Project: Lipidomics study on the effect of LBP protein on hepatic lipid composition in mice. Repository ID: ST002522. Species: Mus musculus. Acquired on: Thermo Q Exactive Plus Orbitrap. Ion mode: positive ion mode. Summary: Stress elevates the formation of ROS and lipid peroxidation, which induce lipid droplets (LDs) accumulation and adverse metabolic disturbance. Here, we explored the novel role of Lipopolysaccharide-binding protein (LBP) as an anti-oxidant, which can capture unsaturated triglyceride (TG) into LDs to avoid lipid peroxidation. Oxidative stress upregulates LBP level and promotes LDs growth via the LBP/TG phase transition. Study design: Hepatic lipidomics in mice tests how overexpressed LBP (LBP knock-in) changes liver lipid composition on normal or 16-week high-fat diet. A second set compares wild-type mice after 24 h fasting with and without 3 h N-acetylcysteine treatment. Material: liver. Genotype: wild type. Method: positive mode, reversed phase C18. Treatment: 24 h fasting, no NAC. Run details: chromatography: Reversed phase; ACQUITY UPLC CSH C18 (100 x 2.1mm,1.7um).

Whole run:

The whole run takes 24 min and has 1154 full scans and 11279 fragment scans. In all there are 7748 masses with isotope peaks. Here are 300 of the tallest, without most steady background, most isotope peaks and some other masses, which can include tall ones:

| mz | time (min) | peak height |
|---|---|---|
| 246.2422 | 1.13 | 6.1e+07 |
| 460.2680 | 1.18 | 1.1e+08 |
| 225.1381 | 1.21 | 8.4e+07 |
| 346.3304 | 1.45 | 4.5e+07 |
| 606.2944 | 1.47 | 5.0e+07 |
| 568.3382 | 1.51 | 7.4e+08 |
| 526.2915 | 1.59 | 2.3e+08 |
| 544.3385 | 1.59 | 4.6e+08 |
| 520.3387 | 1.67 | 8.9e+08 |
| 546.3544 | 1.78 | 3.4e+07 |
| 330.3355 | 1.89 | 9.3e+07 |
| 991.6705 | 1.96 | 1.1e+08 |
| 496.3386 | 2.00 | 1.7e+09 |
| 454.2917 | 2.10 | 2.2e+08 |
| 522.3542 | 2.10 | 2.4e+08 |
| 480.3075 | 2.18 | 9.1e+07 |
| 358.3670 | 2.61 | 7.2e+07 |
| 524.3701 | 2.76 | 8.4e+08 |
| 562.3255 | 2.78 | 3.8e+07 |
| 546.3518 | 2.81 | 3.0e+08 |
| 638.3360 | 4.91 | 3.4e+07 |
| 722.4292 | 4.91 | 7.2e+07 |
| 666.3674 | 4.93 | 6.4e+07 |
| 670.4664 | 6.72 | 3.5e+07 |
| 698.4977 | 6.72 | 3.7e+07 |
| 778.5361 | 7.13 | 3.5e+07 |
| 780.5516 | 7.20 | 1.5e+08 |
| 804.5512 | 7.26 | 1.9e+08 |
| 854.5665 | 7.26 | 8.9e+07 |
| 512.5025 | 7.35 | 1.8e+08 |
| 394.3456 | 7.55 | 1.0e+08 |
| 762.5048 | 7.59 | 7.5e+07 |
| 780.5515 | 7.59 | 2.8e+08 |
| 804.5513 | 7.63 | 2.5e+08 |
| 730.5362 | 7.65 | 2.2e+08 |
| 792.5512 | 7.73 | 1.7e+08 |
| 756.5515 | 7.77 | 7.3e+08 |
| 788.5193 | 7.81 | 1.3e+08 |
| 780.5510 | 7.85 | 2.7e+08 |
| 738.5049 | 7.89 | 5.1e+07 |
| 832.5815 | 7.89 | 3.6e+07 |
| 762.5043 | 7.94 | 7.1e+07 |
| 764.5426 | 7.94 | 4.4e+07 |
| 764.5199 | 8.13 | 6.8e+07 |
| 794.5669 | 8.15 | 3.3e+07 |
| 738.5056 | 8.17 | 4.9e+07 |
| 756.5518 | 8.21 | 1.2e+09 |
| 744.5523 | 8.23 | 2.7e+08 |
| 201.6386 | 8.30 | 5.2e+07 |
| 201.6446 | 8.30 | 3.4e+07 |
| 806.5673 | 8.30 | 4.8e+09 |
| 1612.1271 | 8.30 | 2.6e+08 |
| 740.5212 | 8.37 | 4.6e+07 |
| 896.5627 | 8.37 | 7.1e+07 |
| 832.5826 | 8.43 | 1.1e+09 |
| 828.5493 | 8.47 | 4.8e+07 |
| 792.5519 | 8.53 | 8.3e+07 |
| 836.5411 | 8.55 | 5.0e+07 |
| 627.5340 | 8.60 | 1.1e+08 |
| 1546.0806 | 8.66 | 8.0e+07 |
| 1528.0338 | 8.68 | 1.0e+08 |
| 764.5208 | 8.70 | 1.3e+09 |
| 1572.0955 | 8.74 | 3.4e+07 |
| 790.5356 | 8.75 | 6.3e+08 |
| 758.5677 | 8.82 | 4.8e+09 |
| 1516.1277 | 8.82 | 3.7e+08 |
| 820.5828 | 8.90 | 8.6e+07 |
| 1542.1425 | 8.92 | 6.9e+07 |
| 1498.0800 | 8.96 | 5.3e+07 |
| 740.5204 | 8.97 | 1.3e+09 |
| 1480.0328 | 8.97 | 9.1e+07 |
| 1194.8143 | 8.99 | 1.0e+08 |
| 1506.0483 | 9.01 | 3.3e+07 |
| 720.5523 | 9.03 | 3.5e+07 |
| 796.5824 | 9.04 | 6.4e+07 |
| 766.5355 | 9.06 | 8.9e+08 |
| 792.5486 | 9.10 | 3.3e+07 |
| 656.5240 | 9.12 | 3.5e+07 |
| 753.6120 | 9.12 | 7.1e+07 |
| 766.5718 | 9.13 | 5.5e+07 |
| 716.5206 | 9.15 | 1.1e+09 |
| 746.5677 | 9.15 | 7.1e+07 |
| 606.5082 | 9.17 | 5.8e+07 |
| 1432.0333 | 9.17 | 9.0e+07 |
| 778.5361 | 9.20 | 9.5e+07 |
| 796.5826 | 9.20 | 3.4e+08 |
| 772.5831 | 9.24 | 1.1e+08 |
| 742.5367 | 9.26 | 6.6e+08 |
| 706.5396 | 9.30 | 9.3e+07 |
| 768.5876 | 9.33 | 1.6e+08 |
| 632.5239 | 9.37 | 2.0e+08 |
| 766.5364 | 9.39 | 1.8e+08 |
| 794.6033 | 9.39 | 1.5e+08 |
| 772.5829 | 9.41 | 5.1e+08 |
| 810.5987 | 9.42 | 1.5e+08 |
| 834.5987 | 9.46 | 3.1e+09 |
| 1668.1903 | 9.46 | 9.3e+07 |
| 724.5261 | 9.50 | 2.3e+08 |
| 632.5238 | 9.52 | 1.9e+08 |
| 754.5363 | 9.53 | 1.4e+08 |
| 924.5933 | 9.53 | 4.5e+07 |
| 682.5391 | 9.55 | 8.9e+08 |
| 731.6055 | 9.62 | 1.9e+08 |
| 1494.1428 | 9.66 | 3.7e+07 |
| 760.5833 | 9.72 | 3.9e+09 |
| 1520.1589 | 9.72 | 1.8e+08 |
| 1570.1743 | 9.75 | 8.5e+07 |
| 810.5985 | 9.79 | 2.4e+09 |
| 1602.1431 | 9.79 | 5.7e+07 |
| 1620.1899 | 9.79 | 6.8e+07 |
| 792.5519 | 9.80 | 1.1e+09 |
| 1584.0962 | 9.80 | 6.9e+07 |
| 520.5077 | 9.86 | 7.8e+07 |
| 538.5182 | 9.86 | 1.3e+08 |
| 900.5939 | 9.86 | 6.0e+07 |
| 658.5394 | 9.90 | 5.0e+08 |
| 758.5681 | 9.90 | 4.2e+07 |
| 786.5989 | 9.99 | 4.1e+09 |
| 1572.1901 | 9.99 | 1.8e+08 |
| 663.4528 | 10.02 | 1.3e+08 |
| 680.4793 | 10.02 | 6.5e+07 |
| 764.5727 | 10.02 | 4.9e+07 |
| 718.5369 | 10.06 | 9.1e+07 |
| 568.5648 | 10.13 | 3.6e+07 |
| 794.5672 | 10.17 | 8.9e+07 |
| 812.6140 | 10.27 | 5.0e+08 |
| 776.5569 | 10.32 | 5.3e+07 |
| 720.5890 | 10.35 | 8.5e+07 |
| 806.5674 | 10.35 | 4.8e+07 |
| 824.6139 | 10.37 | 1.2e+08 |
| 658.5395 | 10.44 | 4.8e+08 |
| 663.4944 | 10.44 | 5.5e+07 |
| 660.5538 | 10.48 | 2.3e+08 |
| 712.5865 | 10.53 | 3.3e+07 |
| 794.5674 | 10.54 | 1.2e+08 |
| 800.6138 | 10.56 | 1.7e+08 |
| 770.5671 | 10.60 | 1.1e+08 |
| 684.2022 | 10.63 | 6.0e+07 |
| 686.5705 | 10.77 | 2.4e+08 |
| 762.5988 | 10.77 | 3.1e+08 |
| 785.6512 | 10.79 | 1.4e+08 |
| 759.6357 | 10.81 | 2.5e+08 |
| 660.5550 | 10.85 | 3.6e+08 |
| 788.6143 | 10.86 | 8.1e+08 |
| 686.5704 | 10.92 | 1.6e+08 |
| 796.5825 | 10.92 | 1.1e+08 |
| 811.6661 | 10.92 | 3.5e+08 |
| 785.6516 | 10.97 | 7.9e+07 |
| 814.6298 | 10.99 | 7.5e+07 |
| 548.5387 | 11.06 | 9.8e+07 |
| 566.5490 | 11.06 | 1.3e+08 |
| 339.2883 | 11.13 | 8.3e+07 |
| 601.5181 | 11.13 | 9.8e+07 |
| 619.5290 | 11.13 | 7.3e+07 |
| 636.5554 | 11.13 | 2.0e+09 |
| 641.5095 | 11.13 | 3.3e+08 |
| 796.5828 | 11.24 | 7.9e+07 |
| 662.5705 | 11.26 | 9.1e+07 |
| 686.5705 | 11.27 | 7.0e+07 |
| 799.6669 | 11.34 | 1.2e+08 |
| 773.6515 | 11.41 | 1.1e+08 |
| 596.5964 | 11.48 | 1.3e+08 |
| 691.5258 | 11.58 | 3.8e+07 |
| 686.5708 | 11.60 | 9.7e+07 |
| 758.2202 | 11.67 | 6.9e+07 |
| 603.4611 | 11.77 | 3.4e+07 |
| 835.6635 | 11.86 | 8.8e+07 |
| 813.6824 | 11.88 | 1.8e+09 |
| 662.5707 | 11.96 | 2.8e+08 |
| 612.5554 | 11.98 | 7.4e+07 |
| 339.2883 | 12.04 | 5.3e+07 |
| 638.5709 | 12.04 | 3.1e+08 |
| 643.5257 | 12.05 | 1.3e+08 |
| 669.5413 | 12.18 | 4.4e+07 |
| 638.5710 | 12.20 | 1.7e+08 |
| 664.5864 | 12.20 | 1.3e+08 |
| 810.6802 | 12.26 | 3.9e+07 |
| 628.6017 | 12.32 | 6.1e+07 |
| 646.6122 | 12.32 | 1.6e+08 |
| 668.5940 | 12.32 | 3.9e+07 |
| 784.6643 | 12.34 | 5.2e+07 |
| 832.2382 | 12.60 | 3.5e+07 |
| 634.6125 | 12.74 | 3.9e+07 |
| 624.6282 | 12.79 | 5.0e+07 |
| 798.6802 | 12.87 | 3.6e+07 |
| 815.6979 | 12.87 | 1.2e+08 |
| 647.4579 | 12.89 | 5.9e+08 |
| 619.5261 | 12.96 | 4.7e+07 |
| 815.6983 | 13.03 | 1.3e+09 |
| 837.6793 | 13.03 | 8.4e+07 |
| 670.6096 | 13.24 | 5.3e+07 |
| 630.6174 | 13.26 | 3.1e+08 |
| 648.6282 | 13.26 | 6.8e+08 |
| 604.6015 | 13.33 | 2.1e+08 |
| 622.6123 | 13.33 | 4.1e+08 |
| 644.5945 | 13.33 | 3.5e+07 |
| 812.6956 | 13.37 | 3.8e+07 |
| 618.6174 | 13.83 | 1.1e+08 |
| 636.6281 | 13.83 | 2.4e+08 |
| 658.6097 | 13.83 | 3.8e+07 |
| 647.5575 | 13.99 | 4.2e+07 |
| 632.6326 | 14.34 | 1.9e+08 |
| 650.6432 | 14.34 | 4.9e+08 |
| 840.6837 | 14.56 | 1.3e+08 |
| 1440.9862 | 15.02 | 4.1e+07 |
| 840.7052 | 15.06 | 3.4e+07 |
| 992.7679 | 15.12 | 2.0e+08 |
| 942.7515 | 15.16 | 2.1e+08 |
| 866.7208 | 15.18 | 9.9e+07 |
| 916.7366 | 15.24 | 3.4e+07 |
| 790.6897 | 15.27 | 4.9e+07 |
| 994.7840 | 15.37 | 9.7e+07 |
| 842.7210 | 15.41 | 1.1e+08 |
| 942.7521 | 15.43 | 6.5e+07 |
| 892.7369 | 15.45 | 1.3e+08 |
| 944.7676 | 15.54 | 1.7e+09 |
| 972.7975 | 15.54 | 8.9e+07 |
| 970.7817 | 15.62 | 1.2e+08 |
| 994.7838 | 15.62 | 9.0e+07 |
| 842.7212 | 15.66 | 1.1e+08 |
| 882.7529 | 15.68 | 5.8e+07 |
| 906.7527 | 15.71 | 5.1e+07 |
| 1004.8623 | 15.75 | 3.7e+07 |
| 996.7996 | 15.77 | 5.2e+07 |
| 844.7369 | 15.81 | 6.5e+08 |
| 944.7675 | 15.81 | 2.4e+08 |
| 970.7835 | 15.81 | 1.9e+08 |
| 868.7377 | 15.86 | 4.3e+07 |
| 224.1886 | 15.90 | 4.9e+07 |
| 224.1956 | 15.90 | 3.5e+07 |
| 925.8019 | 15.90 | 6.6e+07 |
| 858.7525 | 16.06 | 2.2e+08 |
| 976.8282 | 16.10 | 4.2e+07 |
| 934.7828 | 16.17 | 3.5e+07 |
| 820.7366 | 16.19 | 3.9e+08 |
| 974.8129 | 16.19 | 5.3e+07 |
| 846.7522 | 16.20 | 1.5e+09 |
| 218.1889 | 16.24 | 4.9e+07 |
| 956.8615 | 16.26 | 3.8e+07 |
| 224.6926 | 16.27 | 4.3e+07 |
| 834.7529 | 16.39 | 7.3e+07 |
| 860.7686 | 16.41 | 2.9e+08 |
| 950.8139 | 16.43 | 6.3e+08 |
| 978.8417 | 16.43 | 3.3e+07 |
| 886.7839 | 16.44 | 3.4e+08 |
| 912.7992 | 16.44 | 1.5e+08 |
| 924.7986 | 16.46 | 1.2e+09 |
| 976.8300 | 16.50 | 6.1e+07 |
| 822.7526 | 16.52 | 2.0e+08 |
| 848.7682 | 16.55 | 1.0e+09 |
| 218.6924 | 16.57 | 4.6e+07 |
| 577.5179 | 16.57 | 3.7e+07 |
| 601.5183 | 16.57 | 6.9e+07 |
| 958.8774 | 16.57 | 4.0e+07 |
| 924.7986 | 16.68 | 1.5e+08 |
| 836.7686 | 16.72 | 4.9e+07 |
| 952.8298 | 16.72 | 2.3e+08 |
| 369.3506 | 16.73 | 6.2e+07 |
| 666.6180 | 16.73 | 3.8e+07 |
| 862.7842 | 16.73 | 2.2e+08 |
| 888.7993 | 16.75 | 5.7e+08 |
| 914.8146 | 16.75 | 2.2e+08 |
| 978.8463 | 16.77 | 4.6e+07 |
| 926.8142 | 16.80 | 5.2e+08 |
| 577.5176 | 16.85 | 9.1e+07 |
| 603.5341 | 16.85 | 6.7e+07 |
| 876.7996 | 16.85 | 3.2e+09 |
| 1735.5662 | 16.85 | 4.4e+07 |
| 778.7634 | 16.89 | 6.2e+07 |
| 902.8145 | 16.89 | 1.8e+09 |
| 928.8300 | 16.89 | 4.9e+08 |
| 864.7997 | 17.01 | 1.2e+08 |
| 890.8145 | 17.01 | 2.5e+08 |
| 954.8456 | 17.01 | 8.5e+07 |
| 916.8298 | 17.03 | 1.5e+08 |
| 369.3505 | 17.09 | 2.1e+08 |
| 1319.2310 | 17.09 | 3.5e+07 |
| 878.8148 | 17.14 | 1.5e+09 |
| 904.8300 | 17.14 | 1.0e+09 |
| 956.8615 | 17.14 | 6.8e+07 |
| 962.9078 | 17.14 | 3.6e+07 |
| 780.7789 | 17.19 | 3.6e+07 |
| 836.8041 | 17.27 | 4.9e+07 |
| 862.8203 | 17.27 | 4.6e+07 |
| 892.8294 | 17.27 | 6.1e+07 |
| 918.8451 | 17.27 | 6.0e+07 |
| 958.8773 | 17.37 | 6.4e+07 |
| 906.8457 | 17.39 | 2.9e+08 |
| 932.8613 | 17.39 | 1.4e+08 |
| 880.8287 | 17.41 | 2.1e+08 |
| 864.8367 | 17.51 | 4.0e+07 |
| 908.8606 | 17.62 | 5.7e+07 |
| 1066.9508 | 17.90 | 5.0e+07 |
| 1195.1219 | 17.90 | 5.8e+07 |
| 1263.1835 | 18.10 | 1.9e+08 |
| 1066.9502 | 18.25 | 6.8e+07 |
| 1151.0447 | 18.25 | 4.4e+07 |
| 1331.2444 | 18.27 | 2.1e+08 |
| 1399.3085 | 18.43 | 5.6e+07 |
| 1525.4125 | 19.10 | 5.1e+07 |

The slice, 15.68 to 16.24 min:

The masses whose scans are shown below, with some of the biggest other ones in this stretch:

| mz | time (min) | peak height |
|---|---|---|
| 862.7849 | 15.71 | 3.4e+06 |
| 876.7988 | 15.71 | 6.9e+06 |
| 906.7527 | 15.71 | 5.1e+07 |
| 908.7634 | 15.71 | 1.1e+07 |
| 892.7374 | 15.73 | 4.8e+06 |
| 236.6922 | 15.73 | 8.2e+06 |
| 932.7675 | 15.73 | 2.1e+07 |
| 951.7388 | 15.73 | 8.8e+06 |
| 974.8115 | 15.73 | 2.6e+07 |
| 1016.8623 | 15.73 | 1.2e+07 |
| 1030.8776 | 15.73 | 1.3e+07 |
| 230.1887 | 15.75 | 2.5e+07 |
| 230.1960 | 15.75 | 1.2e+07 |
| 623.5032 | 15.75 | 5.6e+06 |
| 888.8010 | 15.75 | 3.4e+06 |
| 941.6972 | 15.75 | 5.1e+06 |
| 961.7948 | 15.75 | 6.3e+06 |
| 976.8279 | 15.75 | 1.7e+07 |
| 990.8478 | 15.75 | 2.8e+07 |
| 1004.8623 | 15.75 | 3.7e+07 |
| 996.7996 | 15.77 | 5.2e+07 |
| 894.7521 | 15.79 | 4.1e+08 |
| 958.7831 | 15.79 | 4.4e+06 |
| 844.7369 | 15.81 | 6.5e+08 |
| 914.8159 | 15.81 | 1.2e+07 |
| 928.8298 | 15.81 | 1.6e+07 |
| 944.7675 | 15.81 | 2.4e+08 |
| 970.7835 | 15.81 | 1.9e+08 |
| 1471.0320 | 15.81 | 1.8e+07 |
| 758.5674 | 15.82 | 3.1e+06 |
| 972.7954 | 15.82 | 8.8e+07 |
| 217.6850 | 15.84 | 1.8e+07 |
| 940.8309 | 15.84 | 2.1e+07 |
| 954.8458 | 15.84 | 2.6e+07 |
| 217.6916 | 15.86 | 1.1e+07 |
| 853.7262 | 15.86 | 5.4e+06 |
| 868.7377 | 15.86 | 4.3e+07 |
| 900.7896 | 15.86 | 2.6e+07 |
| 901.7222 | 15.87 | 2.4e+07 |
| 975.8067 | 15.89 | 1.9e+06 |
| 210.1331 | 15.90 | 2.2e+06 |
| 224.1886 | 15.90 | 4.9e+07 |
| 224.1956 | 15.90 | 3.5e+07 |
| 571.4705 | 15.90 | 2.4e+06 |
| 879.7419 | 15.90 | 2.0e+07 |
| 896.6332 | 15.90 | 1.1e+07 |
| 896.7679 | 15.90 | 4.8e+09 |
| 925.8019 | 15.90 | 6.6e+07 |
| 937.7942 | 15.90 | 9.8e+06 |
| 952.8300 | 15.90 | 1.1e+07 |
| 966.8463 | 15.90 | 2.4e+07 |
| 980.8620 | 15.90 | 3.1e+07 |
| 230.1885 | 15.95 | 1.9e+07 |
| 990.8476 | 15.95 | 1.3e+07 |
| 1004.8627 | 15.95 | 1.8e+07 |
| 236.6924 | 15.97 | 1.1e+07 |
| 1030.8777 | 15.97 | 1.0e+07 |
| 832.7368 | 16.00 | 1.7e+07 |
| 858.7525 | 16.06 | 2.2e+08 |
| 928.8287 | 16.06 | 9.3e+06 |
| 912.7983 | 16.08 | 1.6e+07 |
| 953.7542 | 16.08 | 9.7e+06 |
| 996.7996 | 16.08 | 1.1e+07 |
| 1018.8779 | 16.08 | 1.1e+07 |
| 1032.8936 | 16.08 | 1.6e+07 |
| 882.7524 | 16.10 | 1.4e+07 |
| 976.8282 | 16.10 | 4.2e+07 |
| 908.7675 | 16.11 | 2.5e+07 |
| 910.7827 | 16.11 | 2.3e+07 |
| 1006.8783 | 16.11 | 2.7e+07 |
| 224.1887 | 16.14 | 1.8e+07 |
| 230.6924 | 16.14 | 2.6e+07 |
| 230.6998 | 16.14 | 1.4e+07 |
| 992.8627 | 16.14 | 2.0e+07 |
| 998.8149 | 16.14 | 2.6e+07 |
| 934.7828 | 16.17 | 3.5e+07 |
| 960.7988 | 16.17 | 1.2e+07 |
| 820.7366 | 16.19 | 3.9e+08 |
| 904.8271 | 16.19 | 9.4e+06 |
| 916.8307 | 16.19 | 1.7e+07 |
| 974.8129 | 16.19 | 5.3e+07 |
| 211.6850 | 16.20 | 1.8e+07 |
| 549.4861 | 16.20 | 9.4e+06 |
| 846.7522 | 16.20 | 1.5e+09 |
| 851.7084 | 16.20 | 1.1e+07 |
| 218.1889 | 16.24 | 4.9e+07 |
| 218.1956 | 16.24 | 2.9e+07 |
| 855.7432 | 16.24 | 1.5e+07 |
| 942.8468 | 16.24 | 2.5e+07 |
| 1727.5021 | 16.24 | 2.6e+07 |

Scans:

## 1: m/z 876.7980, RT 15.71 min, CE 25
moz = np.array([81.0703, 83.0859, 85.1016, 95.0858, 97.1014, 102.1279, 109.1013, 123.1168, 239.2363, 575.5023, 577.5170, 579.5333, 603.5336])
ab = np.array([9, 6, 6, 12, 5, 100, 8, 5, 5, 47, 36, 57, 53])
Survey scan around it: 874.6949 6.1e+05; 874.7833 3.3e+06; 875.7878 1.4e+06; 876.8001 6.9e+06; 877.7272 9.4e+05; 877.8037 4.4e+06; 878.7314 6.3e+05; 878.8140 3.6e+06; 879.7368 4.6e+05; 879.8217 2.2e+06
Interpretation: Composition C55H106NO6+; not identified further. Class: Glycerolipids.
Peaks: 81.0703 = C6H9+; 83.0859 = C6H11+; 85.1016 = C6H13+; 95.0858 = C7H11+; 97.1014 = C7H13+; 109.1013 = C8H13+; 123.1168 = C9H15+; 239.2363 = C16H31O+; 575.5023 = C37H67O4+; 579.5333 = C37H71O4+; 603.5336 = C39H71O4+

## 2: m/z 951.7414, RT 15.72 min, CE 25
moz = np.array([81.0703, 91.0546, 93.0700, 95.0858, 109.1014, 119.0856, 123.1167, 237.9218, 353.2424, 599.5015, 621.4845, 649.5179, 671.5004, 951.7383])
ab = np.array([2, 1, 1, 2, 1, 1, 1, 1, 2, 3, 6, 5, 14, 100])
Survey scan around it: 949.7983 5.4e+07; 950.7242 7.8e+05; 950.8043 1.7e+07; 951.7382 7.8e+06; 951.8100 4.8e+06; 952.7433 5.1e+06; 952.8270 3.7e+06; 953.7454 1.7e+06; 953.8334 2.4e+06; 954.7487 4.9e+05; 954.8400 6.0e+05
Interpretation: Tentative composition C61H100NaO6+.
Peaks: 81.0703 = C6H9+; 91.0546 = C7H7+; 93.0700 = C7H9+; 95.0858 = C7H11+; 109.1014 = C8H13+; 119.0856 = C9H11+; 123.1167 = C9H15+; 621.4845 = C39H66NaO4+; 671.5004 = C43H68NaO4+; 951.7383 = precursor

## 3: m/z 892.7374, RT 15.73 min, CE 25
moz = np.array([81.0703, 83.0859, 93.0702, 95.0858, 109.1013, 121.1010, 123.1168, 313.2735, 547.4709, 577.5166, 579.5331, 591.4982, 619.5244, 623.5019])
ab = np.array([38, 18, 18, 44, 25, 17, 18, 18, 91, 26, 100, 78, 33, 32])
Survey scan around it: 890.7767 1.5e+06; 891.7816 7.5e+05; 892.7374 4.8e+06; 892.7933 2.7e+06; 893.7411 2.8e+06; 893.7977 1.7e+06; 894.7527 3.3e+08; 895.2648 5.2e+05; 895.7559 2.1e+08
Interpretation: [M+NH4]+ of TG 54:8, C57H94O6 (rule-based lipid annotation).
Peaks: 81.0703 = C6H9+; 83.0859 = C6H11+; 93.0702 = C7H9+; 95.0858 = C7H11+; 109.1013 = C8H13+; 121.1010 = C9H13+; 123.1168 = C9H15+; 313.2735 = C19H37O3+; 547.4709 = C35H63O4+; 579.5331 = C37H71O4+; 591.4982 = C37H67O5+; 623.5019 = C41H67O4+

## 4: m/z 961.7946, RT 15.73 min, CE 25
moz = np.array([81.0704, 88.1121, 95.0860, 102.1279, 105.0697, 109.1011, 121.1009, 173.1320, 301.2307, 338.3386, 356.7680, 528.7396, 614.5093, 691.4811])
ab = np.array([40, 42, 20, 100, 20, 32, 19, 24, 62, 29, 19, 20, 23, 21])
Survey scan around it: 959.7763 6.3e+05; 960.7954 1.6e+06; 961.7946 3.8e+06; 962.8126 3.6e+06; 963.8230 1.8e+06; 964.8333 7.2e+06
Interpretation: Composition C61H105N2O6+; not identified further. Another ion of the same compound would help confirm this.
Peaks: 81.0704 = C6H9+; 88.1121 = C5H14N+; 95.0860 = C7H11+; 102.1279 = C6H16N+; 105.0697 = C8H9+; 109.1011 = C8H13+; 121.1009 = C9H13+; 173.1320 = C13H17+; 614.5093 = C43H66O2+•; 691.4811 = C43H65NO6+•

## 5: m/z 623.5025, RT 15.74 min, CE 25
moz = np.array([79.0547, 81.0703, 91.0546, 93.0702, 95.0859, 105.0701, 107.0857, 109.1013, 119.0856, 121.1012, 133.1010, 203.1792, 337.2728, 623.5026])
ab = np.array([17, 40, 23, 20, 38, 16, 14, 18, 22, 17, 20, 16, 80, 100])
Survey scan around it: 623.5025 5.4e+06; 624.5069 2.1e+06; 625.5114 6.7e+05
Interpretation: Ion C41H67O4+, likely [M+H-H2O]+ of C41H68O5; structure open. Class: Glycerolipids.
Peaks: 79.0547 = C6H7+; 81.0703 = C6H9+; 91.0546 = C7H7+; 93.0702 = C7H9+; 95.0859 = C7H11+; 105.0701 = C8H9+; 107.0857 = C8H11+; 109.1013 = C8H13+; 119.0856 = C9H11+; 121.1012 = C9H13+; 133.1010 = C10H13+; 203.1792 = C15H23+; 337.2728 = C21H37O3+; 623.5026 = precursor

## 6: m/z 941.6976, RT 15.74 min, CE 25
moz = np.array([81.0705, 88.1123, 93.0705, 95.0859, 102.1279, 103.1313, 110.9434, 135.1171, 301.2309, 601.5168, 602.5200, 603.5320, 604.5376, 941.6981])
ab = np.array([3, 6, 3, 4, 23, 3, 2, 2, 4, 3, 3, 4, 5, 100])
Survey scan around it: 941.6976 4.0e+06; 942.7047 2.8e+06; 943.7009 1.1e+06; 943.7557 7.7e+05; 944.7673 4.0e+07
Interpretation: Composition C59H98KO6+; not identified further. Another ion of the same compound would help confirm this.

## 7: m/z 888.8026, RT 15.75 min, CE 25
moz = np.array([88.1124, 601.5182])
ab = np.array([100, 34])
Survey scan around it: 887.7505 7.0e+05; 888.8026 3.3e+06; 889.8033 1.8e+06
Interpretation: Tentative composition C56H106NO6+.
Peaks: 601.5182 = C39H69O4+

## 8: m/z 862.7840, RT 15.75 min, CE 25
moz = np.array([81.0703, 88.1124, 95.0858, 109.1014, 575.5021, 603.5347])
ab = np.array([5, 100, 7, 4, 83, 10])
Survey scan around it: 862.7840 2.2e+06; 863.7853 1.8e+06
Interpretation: Composition C54H104NO6+; not identified further. Class: Glycerolipids.
Peaks: 81.0703 = C6H9+; 95.0858 = C7H11+; 109.1014 = C8H13+; 575.5021 = C37H67O4+; 603.5347 = C39H71O4+

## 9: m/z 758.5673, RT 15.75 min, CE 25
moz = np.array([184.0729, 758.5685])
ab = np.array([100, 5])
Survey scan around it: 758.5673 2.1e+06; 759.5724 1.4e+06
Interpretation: Lipid PC 34:2 (C42H80NO8P, [M+H]+); chains and positions are not fixed.
Peaks: 184.0729 = C5H15NO4P+; 758.5685 = precursor

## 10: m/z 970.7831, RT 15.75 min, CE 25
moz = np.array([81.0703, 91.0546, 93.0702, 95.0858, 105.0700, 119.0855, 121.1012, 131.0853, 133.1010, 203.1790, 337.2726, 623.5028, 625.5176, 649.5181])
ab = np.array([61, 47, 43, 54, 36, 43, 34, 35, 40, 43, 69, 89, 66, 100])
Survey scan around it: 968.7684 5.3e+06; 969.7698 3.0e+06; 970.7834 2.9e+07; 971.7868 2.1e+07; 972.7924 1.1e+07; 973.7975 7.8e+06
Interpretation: Ion C63H104NO6+, likely [M+NH4]+ of C63H100O6; structure open. Class: Glycerolipids.
Peaks: 81.0703 = C6H9+; 91.0546 = C7H7+; 93.0702 = C7H9+; 95.0858 = C7H11+; 105.0700 = C8H9+; 119.0855 = C9H11+; 121.1012 = C9H13+; 131.0853 = C10H11+; 133.1010 = C10H13+; 203.1790 = C15H23+; 623.5028 = C41H67O4+; 625.5176 = C41H69O4+; 649.5181 = C43H69O4+

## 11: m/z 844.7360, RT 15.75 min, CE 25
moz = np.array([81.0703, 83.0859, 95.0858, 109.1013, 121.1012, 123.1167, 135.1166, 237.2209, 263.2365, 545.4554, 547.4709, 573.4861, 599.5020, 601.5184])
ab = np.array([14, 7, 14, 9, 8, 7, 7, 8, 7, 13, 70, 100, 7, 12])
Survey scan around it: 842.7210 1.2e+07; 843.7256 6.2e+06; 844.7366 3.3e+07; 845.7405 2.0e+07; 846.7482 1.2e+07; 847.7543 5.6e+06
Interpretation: Lipid: TG 50:4 (C53H94O6, [M+NH4]+).
Peaks: 81.0703 = C6H9+; 83.0859 = C6H11+; 95.0858 = C7H11+; 109.1013 = C8H13+; 121.1012 = C9H13+; 123.1167 = C9H15+; 135.1166 = C10H15+; 237.2209 = C16H29O+; 263.2365 = C18H31O+; 545.4554 = C35H61O4+; 547.4709 = C35H63O4+; 573.4861 = C37H65O4+; 599.5020 = C39H67O4+; 601.5184 = C39H69O4+

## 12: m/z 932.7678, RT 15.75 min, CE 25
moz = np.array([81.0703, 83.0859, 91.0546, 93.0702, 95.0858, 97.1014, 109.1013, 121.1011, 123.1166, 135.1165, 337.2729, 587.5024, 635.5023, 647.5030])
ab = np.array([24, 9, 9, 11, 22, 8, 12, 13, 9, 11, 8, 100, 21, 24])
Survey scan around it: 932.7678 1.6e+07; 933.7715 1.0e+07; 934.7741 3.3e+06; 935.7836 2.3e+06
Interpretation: [M+NH4]+ of TG 57:9, C60H98O6 (rule-based lipid annotation).
Peaks: 81.0703 = C6H9+; 83.0859 = C6H11+; 91.0546 = C7H7+; 93.0702 = C7H9+; 95.0858 = C7H11+; 97.1014 = C7H13+; 109.1013 = C8H13+; 121.1011 = C9H13+; 123.1166 = C9H15+; 135.1165 = C10H15+; 337.2729 = C21H37O3+; 587.5024 = C38H67O4+; 635.5023 = C42H67O4+; 647.5030 = C43H67O4+

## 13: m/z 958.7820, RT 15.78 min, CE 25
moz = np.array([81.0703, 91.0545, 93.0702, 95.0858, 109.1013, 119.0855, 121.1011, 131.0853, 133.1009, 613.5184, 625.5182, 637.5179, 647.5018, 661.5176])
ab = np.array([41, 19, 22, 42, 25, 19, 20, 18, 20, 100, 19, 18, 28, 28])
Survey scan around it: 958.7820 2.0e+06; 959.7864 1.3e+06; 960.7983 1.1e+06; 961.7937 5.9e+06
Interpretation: [M+NH4]+ of TG 59:10, C62H100O6 (rule-based lipid annotation).
Peaks: 81.0703 = C6H9+; 91.0545 = C7H7+; 93.0702 = C7H9+; 95.0858 = C7H11+; 109.1013 = C8H13+; 119.0855 = C9H11+; 121.1011 = C9H13+; 131.0853 = C10H11+; 133.1009 = C10H13+; 613.5184 = C40H69O4+; 625.5182 = C41H69O4+; 637.5179 = C42H69O4+; 647.5018 = C43H67O4+; 661.5176 = C44H69O4+

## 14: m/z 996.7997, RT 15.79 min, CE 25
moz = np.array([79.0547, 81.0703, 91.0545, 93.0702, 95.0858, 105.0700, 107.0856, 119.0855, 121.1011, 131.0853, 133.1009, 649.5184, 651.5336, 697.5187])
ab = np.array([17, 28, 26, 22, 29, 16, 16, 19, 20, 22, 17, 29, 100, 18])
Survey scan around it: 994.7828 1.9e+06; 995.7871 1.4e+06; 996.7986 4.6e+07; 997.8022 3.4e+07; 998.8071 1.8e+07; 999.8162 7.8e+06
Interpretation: triacylglycerol; TG 62:12; C65H102O6; [M+NH4]+. Only the total of carbons and double bonds is known.
Peaks: 79.0547 = C6H7+; 81.0703 = C6H9+; 91.0545 = C7H7+; 93.0702 = C7H9+; 95.0858 = C7H11+; 105.0700 = C8H9+; 107.0856 = C8H11+; 119.0855 = C9H11+; 121.1011 = C9H13+; 131.0853 = C10H11+; 133.1009 = C10H13+; 649.5184 = C43H69O4+; 651.5336 = C43H71O4+; 697.5187 = C47H69O4+

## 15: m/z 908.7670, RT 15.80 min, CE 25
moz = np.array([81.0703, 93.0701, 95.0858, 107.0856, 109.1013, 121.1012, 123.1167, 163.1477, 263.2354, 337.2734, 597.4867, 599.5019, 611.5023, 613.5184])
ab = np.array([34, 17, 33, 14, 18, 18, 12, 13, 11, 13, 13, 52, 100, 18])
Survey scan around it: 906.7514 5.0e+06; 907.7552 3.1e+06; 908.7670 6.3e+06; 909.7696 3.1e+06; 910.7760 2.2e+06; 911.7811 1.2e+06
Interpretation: triacylglycerol; TG 55:7; C58H98O6; [M+NH4]+.
Peaks: 81.0703 = C6H9+; 93.0701 = C7H9+; 95.0858 = C7H11+; 107.0856 = C8H11+; 109.1013 = C8H13+; 121.1012 = C9H13+; 123.1167 = C9H15+; 163.1477 = C12H19+; 337.2734 = C21H37O3+; 597.4867 = C39H65O4+; 599.5019 = C39H67O4+; 611.5023 = C40H67O4+; 613.5184 = C40H69O4+

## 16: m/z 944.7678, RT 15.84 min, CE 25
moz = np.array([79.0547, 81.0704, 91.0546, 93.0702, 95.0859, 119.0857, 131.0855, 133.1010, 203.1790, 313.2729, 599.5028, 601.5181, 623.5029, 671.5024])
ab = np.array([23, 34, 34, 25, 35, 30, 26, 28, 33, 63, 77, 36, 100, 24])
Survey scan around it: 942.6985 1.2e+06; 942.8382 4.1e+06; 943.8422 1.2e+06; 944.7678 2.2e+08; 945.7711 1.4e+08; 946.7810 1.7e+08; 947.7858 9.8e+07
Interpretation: [M+NH4]+ of TG 58:10, C61H98O6 (rule-based lipid annotation).
Peaks: 79.0547 = C6H7+; 81.0704 = C6H9+; 91.0546 = C7H7+; 93.0702 = C7H9+; 95.0859 = C7H11+; 119.0857 = C9H11+; 131.0855 = C10H11+; 133.1010 = C10H13+; 203.1790 = C15H23+; 313.2729 = C19H37O3+; 599.5028 = C39H67O4+; 601.5181 = C39H69O4+; 623.5029 = C41H67O4+; 671.5024 = C45H67O4+

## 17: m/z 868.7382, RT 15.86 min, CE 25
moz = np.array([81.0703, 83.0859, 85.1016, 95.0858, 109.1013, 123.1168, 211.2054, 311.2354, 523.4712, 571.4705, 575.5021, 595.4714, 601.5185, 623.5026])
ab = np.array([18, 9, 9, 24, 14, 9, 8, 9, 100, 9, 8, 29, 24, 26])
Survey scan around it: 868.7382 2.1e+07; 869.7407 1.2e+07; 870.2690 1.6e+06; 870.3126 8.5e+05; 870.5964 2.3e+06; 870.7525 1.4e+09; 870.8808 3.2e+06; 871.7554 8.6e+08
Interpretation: Level 3: TG 52:6 | C55H94O6 | [M+NH4]+.
Peaks: 81.0703 = C6H9+; 83.0859 = C6H11+; 85.1016 = C6H13+; 95.0858 = C7H11+; 109.1013 = C8H13+; 123.1168 = C9H15+; 211.2054 = C14H27O+; 523.4712 = C33H63O4+; 571.4705 = C37H63O4+; 575.5021 = C37H67O4+; 595.4714 = C39H63O4+; 601.5185 = C39H69O4+; 623.5026 = C41H67O4+

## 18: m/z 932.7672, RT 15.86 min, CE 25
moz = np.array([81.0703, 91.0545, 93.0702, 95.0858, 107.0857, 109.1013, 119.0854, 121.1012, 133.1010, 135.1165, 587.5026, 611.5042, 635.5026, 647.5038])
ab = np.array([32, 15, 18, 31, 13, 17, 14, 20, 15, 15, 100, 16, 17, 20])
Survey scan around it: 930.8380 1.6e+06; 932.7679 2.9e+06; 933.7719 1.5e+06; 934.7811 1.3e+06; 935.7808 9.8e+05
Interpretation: triacylglycerol; TG 57:9; C60H98O6; [M+NH4]+.
Peaks: 81.0703 = C6H9+; 91.0545 = C7H7+; 93.0702 = C7H9+; 95.0858 = C7H11+; 107.0857 = C8H11+; 109.1013 = C8H13+; 119.0854 = C9H11+; 121.1012 = C9H13+; 133.1010 = C10H13+; 135.1165 = C10H15+; 587.5026 = C38H67O4+; 611.5042 = C40H67O4+; 635.5026 = C42H67O4+; 647.5038 = C43H67O4+

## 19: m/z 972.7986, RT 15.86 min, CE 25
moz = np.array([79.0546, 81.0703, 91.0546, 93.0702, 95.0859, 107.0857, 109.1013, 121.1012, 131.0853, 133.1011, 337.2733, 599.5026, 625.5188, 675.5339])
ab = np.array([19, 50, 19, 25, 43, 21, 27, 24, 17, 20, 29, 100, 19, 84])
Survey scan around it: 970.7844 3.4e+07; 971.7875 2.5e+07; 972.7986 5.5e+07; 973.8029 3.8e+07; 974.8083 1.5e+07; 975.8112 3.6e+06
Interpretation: Lipid: TG 60:10 (C63H102O6, [M+NH4]+).
Peaks: 79.0546 = C6H7+; 81.0703 = C6H9+; 91.0546 = C7H7+; 93.0702 = C7H9+; 95.0859 = C7H11+; 107.0857 = C8H11+; 109.1013 = C8H13+; 121.1012 = C9H13+; 131.0853 = C10H11+; 133.1011 = C10H13+; 337.2733 = C21H37O3+; 599.5026 = C39H67O4+; 625.5188 = C41H69O4+; 675.5339 = C45H71O4+

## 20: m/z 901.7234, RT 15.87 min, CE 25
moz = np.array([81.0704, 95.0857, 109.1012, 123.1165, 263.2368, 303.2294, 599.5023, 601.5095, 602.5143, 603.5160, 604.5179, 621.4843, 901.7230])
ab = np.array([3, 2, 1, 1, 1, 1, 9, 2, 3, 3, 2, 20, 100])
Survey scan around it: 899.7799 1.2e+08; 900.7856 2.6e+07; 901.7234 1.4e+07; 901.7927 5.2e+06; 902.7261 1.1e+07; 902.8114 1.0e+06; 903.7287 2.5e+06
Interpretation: Tentative composition C57H98NaO6+.
Peaks: 81.0704 = C6H9+; 95.0857 = C7H11+; 109.1012 = C8H13+; 123.1165 = C9H15+; 263.2368 = C18H31O+; 303.2294 = C18H32NaO2+; 603.5160 = C42H67O2+; 621.4843 = C39H66NaO4+; 901.7230 = precursor

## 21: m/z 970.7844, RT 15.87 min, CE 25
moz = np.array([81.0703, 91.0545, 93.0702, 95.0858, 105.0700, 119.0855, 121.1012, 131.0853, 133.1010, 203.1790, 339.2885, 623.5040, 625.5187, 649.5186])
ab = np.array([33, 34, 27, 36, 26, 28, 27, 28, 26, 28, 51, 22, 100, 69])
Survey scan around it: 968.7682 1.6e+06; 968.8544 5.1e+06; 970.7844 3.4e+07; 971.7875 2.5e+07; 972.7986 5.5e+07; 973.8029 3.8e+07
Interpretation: Lipid: TG 60:11 (C63H100O6, [M+NH4]+).
Peaks: 81.0703 = C6H9+; 91.0545 = C7H7+; 93.0702 = C7H9+; 95.0858 = C7H11+; 105.0700 = C8H9+; 119.0855 = C9H11+; 121.1012 = C9H13+; 131.0853 = C10H11+; 133.1010 = C10H13+; 203.1790 = C15H23+; 339.2885 = C21H39O3+; 623.5040 = C41H67O4+; 625.5187 = C41H69O4+; 649.5186 = C43H69O4+

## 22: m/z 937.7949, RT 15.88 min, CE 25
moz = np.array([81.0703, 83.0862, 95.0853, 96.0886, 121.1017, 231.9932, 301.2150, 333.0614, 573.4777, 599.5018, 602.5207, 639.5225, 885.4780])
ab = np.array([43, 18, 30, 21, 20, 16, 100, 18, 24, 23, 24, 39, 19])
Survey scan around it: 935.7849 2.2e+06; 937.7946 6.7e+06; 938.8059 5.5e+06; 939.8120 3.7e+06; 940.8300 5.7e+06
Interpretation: Tentative composition C59H105N2O6+. Another ion of the same compound would help confirm this.
Peaks: 81.0703 = C6H9+; 83.0862 = C6H11+; 95.0853 = C7H11+; 121.1017 = C9H13+; 573.4777 = C36H63NO4+•; 602.5207 = C41H66N2O+•; 639.5225 = C41H69NO4+•

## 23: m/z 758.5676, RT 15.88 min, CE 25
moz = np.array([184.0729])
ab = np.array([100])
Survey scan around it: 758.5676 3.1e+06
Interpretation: Lipid PC 34:2 (C42H80NO8P, [M+H]+); chains and positions are not fixed.
Peaks: 184.0729 = C5H15NO4P+

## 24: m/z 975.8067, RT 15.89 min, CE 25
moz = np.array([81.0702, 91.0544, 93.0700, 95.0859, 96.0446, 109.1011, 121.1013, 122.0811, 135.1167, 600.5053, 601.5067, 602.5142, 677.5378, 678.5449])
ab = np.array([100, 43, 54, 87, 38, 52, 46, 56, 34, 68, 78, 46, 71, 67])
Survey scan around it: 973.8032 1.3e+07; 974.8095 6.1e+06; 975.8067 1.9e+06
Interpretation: Low-mass fragments fit 135.1167 C10H15+, 122.0811 C4H12NO3+, 121.1013 C9H13+, 109.1011 C8H13+, 96.0446 C5H6NO+, 95.0859 C7H11+, 93.0700 C7H9+, 91.0544 C7H7+, 81.0702 C6H9+. Commonly read as 91.0544 (benzyl or tropylium), though other structures fit. Formula: undetermined. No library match.

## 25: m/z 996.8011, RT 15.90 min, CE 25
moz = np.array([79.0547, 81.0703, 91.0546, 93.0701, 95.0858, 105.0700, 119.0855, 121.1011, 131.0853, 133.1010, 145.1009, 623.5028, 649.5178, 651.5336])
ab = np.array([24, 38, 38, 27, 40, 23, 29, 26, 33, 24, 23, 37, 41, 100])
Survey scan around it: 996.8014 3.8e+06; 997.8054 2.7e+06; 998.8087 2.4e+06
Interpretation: Composition C65H106NO6+; not identified further. Class: Glycerolipids.
Peaks: 79.0547 = C6H7+; 81.0703 = C6H9+; 91.0546 = C7H7+; 93.0701 = C7H9+; 95.0858 = C7H11+; 105.0700 = C8H9+; 119.0855 = C9H11+; 121.1011 = C9H13+; 131.0853 = C10H11+; 133.1010 = C10H13+; 145.1009 = C11H13+; 623.5028 = C41H67O4+; 649.5178 = C43H69O4+; 651.5336 = C43H71O4+

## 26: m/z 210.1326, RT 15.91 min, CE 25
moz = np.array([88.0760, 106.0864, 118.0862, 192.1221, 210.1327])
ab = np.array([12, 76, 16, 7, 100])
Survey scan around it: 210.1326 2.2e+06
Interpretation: Tentatively bis-tris, OCCN(CCO)C(CO)(CO)CO or a related isomer (C8H19NO5, [M+H]+). Class: Organonitrogen compounds.
Peaks: 88.0760 = C4H10NO+; 106.0864 = C4H12NO2+; 118.0862 = C5H12NO2+ (C3H8O3 lost); 210.1327 = precursor
Possible structures for C8H19NO5 [M+H]+ (probability): 0.33 bis-tris, OCCN(CCO)C(CO)(CO)CO; 0.67 none of these

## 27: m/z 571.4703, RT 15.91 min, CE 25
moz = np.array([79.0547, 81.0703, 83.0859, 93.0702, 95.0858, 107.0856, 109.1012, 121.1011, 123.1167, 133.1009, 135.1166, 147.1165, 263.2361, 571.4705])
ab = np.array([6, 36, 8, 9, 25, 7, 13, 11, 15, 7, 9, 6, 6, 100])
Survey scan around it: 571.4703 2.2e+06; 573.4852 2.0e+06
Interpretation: Tentative composition C37H63O4+.
Peaks: 79.0547 = C6H7+; 81.0703 = C6H9+; 83.0859 = C6H11+; 93.0702 = C7H9+; 95.0858 = C7H11+; 107.0856 = C8H11+; 109.1012 = C8H13+; 121.1011 = C9H13+; 123.1167 = C9H15+; 133.1009 = C10H13+; 135.1166 = C10H15+; 147.1165 = C11H15+; 571.4705 = precursor

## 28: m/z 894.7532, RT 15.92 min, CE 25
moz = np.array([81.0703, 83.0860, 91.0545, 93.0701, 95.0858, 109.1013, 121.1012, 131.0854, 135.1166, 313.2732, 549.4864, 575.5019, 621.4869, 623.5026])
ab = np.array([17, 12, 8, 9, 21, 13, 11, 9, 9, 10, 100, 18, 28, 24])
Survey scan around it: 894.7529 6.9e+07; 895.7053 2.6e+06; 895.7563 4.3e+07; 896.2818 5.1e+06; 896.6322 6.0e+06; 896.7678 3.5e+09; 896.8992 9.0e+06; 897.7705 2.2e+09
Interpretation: Level 3: TG 54:7 | C57H96O6 | [M+NH4]+.
Peaks: 81.0703 = C6H9+; 83.0860 = C6H11+; 91.0545 = C7H7+; 93.0701 = C7H9+; 95.0858 = C7H11+; 109.1013 = C8H13+; 121.1012 = C9H13+; 131.0854 = C10H11+; 135.1166 = C10H15+; 313.2732 = C19H37O3+; 549.4864 = C35H65O4+; 575.5019 = C37H67O4+; 621.4869 = C41H65O4+; 623.5026 = C41H67O4+

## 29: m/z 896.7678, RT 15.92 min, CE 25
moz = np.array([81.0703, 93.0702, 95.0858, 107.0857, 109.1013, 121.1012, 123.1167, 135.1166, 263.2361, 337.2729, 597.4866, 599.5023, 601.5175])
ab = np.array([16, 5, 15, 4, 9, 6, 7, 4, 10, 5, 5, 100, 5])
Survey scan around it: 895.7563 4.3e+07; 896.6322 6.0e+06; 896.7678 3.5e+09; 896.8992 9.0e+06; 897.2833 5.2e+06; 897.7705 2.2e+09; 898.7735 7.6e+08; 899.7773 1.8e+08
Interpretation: Comes out with scan 20, and the two masses fit one molecule, C57H98O6, as [M+Na]+ there and [M+NH4]+ here. Lipid: TG 54:6 (C57H98O6, [M+NH4]+).
Peaks: 81.0703 = C6H9+; 93.0702 = C7H9+; 95.0858 = C7H11+; 107.0857 = C8H11+; 109.1013 = C8H13+; 121.1012 = C9H13+; 123.1167 = C9H15+; 135.1166 = C10H15+; 263.2361 = C18H31O+; 337.2729 = C21H37O3+; 597.4866 = C39H65O4+; 599.5023 = C39H67O4+; 601.5175 = C39H69O4+

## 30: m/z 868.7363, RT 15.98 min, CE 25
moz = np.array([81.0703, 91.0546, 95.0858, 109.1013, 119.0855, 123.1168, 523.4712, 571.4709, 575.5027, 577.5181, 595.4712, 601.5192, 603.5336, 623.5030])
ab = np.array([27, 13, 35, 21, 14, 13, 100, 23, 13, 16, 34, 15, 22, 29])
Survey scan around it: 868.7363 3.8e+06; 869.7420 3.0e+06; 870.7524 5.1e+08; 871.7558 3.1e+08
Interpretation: Level 3: TG 52:6 | C55H94O6 | [M+NH4]+.
Peaks: 81.0703 = C6H9+; 91.0546 = C7H7+; 95.0858 = C7H11+; 109.1013 = C8H13+; 119.0855 = C9H11+; 123.1168 = C9H15+; 523.4712 = C33H63O4+; 571.4709 = C37H63O4+; 575.5027 = C37H67O4+; 577.5181 = C37H69O4+; 595.4712 = C39H63O4+; 601.5192 = C39H69O4+; 603.5336 = C39H71O4+; 623.5030 = C41H67O4+

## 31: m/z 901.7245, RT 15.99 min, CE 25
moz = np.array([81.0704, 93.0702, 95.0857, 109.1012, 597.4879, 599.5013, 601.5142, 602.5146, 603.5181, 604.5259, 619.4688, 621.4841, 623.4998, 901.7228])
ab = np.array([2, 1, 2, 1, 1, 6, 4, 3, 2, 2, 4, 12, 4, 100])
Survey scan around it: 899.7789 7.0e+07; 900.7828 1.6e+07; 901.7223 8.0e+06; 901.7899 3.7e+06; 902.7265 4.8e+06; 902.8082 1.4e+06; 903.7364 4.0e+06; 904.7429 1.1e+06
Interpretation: Appears at about the same time as scan 29, and the two masses fit one molecule, C57H98O6, as [M+NH4]+ there and [M+Na]+ here. That would make the ion C57H98NaO6+.
Peaks: 81.0704 = C6H9+; 93.0702 = C7H9+; 95.0857 = C7H11+; 109.1012 = C8H13+; 599.5013 = C37H68NaO4+; 619.4688 = C39H64NaO4+; 621.4841 = C39H66NaO4+; 623.4998 = C39H68NaO4+; 901.7228 = precursor

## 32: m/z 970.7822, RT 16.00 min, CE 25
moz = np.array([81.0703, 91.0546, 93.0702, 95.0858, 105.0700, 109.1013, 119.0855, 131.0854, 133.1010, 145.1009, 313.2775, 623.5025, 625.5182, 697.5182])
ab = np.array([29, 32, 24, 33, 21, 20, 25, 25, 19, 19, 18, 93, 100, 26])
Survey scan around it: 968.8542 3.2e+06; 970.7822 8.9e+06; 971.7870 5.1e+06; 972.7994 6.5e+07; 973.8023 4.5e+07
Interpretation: [M+NH4]+ of TG 60:11, C63H100O6 (rule-based lipid annotation).
Peaks: 81.0703 = C6H9+; 91.0546 = C7H7+; 93.0702 = C7H9+; 95.0858 = C7H11+; 105.0700 = C8H9+; 109.1013 = C8H13+; 119.0855 = C9H11+; 131.0854 = C10H11+; 133.1010 = C10H13+; 145.1009 = C11H13+; 313.2775 = C22H35N+•; 623.5025 = C41H67O4+; 625.5182 = C41H69O4+; 697.5182 = C47H69O4+

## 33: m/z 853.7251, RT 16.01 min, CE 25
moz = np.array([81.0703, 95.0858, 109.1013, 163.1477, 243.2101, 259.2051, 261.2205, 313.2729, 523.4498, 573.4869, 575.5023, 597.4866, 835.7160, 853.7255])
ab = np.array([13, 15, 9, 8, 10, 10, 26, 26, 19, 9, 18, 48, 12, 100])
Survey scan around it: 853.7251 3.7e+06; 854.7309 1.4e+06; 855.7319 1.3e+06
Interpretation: Composition C55H97O6+; not identified further. Class: Glycerolipids.
Peaks: 81.0703 = C6H9+; 95.0858 = C7H11+; 109.1013 = C8H13+; 163.1477 = C12H19+; 243.2101 = C18H27+; 259.2051 = C18H27O+; 261.2205 = C18H29O+; 313.2729 = C19H37O3+; 523.4498 = C36H59O2+; 573.4869 = C37H65O4+; 575.5023 = C37H67O4+; 597.4866 = C39H65O4+; 835.7160 = C55H95O5+ (H2O lost); 853.7255 = precursor

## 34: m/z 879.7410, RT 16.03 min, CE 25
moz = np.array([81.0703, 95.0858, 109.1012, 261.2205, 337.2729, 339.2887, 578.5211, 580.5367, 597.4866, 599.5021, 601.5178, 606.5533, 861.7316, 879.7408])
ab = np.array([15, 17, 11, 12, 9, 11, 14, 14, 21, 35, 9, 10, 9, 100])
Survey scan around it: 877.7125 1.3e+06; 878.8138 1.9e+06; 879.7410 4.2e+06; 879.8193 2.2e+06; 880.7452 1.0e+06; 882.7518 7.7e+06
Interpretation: Elutes with scan 29, and together they fit one molecule, C57H98O6, as [M+NH4]+ there and [M+H]+ here. So this ion is probably C57H99O6+.
Peaks: 81.0703 = C6H9+; 95.0858 = C7H11+; 109.1012 = C8H13+; 261.2205 = C18H29O+; 337.2729 = C21H37O3+; 339.2887 = C21H39O3+; 597.4866 = C39H65O4+; 599.5021 = C39H67O4+; 601.5178 = C39H69O4+; 861.7316 = C57H97O5+ (H2O lost); 879.7408 = precursor

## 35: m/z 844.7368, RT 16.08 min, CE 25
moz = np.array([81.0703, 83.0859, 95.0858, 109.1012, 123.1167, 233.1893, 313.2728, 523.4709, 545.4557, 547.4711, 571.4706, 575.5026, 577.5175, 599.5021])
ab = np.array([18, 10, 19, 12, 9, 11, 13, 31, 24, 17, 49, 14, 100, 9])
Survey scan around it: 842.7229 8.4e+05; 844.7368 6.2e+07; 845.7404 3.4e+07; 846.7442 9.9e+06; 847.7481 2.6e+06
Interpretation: Lipid: TG 50:4 (C53H94O6, [M+NH4]+).
Peaks: 81.0703 = C6H9+; 83.0859 = C6H11+; 95.0858 = C7H11+; 109.1012 = C8H13+; 123.1167 = C9H15+; 233.1893 = C16H25O+; 313.2728 = C19H37O3+; 523.4709 = C33H63O4+; 545.4557 = C35H61O4+; 547.4711 = C35H63O4+; 571.4706 = C37H63O4+; 575.5026 = C37H67O4+; 577.5175 = C37H69O4+; 599.5021 = C39H67O4+

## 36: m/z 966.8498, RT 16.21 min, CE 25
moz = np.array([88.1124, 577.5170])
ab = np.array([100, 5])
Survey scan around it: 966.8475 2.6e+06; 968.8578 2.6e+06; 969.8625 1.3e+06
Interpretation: Tentative composition C62H112NO6+. A better scan would help confirm this.

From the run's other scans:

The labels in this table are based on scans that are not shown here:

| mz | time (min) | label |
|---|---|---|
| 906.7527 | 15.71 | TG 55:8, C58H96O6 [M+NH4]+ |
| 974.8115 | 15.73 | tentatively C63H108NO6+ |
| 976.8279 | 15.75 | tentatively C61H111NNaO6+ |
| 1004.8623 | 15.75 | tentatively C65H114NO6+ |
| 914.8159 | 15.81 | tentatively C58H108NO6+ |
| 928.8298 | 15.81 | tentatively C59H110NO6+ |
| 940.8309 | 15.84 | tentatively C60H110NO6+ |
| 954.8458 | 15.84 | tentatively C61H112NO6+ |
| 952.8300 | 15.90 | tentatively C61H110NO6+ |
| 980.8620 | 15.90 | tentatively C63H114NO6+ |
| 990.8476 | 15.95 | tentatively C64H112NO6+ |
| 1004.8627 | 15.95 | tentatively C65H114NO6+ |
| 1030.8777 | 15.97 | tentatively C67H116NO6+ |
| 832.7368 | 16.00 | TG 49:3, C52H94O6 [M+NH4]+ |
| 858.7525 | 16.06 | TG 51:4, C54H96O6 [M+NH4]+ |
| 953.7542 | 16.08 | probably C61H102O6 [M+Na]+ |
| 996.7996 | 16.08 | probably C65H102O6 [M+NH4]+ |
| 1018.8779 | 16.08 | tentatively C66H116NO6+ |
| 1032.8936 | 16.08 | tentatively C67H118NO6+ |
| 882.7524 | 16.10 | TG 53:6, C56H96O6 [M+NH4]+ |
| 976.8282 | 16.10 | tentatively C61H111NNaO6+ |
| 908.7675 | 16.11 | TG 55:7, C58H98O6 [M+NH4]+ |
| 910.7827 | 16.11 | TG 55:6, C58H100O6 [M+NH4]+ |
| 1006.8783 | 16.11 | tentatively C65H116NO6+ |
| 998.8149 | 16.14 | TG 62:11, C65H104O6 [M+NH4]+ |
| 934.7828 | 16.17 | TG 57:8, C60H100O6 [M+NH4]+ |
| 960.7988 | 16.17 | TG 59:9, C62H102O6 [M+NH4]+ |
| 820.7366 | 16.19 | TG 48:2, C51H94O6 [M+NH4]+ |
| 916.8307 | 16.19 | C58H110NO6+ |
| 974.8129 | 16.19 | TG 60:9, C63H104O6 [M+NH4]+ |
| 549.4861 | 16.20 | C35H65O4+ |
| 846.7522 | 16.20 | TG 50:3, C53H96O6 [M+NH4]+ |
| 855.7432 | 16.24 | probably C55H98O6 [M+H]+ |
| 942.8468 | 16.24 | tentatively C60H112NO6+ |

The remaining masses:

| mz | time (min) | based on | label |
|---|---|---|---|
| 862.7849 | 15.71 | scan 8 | C54H104NO6+ |
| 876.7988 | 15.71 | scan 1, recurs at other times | C55H106NO6+ (perhaps background, or a peak's tail) |
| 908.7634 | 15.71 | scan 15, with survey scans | probably an isotope peak of 906.7527, and not the ion that its scan alone suggests |
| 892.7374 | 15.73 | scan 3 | TG 54:8, C57H94O6 [M+NH4]+ |
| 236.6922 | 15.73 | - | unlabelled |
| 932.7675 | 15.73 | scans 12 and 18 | TG 57:9, C60H98O6 [M+NH4]+ |
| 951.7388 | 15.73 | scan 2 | tentatively C61H100NaO6+ |
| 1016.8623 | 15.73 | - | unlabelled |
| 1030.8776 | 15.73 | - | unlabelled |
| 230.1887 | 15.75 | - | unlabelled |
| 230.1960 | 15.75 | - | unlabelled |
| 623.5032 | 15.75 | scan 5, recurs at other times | probably C41H68O5 [M+H-H2O]+ (perhaps background, or a peak's tail) |
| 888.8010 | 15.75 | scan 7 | tentatively C56H106NO6+ |
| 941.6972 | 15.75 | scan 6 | probably C59H98KO6+ |
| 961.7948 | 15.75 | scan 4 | probably C61H105N2O6+ |
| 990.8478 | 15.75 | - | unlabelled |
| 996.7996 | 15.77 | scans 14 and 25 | TG 62:12, C65H102O6 [M+NH4]+ |
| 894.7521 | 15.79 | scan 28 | TG 54:7, C57H96O6 [M+NH4]+ |
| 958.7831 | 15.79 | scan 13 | TG 59:10, C62H100O6 [M+NH4]+ |
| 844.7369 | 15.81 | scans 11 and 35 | TG 50:4, C53H94O6 [M+NH4]+ |
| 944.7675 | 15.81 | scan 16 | TG 58:10, C61H98O6 [M+NH4]+ |
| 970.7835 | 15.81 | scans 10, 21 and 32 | TG 60:11, C63H100O6 [M+NH4]+ |
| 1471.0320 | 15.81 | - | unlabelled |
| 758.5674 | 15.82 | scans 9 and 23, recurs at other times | PC 34:2, C42H80NO8P [M+H]+ (perhaps background, or a peak's tail) |
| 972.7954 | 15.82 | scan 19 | TG 60:10, C63H102O6 [M+NH4]+ |
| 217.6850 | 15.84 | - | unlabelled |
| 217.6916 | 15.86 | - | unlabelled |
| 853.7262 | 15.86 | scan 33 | C55H97O6+ |
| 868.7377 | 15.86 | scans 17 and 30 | TG 52:6, C55H94O6 [M+NH4]+ |
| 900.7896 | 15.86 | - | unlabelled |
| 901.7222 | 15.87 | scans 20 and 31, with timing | probably [M+Na]+ of the molecule that gives 896.7679 (TG 54:6) |
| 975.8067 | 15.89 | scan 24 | unlabelled |
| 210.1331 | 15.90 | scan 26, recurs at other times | tentatively bis-tris or an isomer, C8H19NO5 [M+H]+, usually a lab contaminant (perhaps background, or a peak's tail) |
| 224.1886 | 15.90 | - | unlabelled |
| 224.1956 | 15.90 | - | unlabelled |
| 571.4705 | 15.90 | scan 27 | tentatively C37H63O4+ |
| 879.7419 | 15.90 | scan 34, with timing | probably [M+H]+ of the molecule that gives 896.7679 (TG 54:6) |
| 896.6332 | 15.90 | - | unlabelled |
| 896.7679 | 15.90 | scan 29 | TG 54:6, C57H98O6 [M+NH4]+ |
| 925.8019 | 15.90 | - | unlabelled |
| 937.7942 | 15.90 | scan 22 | tentatively C59H105N2O6+ |
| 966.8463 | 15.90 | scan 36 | tentatively C62H112NO6+ |
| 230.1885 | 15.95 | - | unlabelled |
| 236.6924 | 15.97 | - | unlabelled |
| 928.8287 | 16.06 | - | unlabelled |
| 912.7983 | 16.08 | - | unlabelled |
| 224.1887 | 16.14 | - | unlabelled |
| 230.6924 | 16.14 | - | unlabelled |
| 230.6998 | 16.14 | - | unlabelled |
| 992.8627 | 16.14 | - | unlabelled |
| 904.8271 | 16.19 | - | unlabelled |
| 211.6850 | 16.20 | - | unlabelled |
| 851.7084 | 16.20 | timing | probably [M+Na]+ of the molecule that gives 846.7522 (TG 50:3) |
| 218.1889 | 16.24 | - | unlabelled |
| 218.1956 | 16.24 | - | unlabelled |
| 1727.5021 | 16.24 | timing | probably [2M+NH4]+ of the molecule that gives 855.7432 (C55H98O6) |

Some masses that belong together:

- At 15.90 min, 3 masses probably come from one molecule, TG 54:6 (C57H98O6): 896.7679 [M+NH4]+, 879.7419 [M+H]+ and 901.7222 [M+Na]+.
- At 16.20 min, 2 masses probably come from one molecule, TG 50:3 (C53H96O6): 846.7522 [M+NH4]+ and 851.7084 [M+Na]+.
- At 16.24 min, 2 masses probably come from one molecule, C55H98O6: 855.7432 [M+H]+ and 1727.5021 [2M+NH4]+.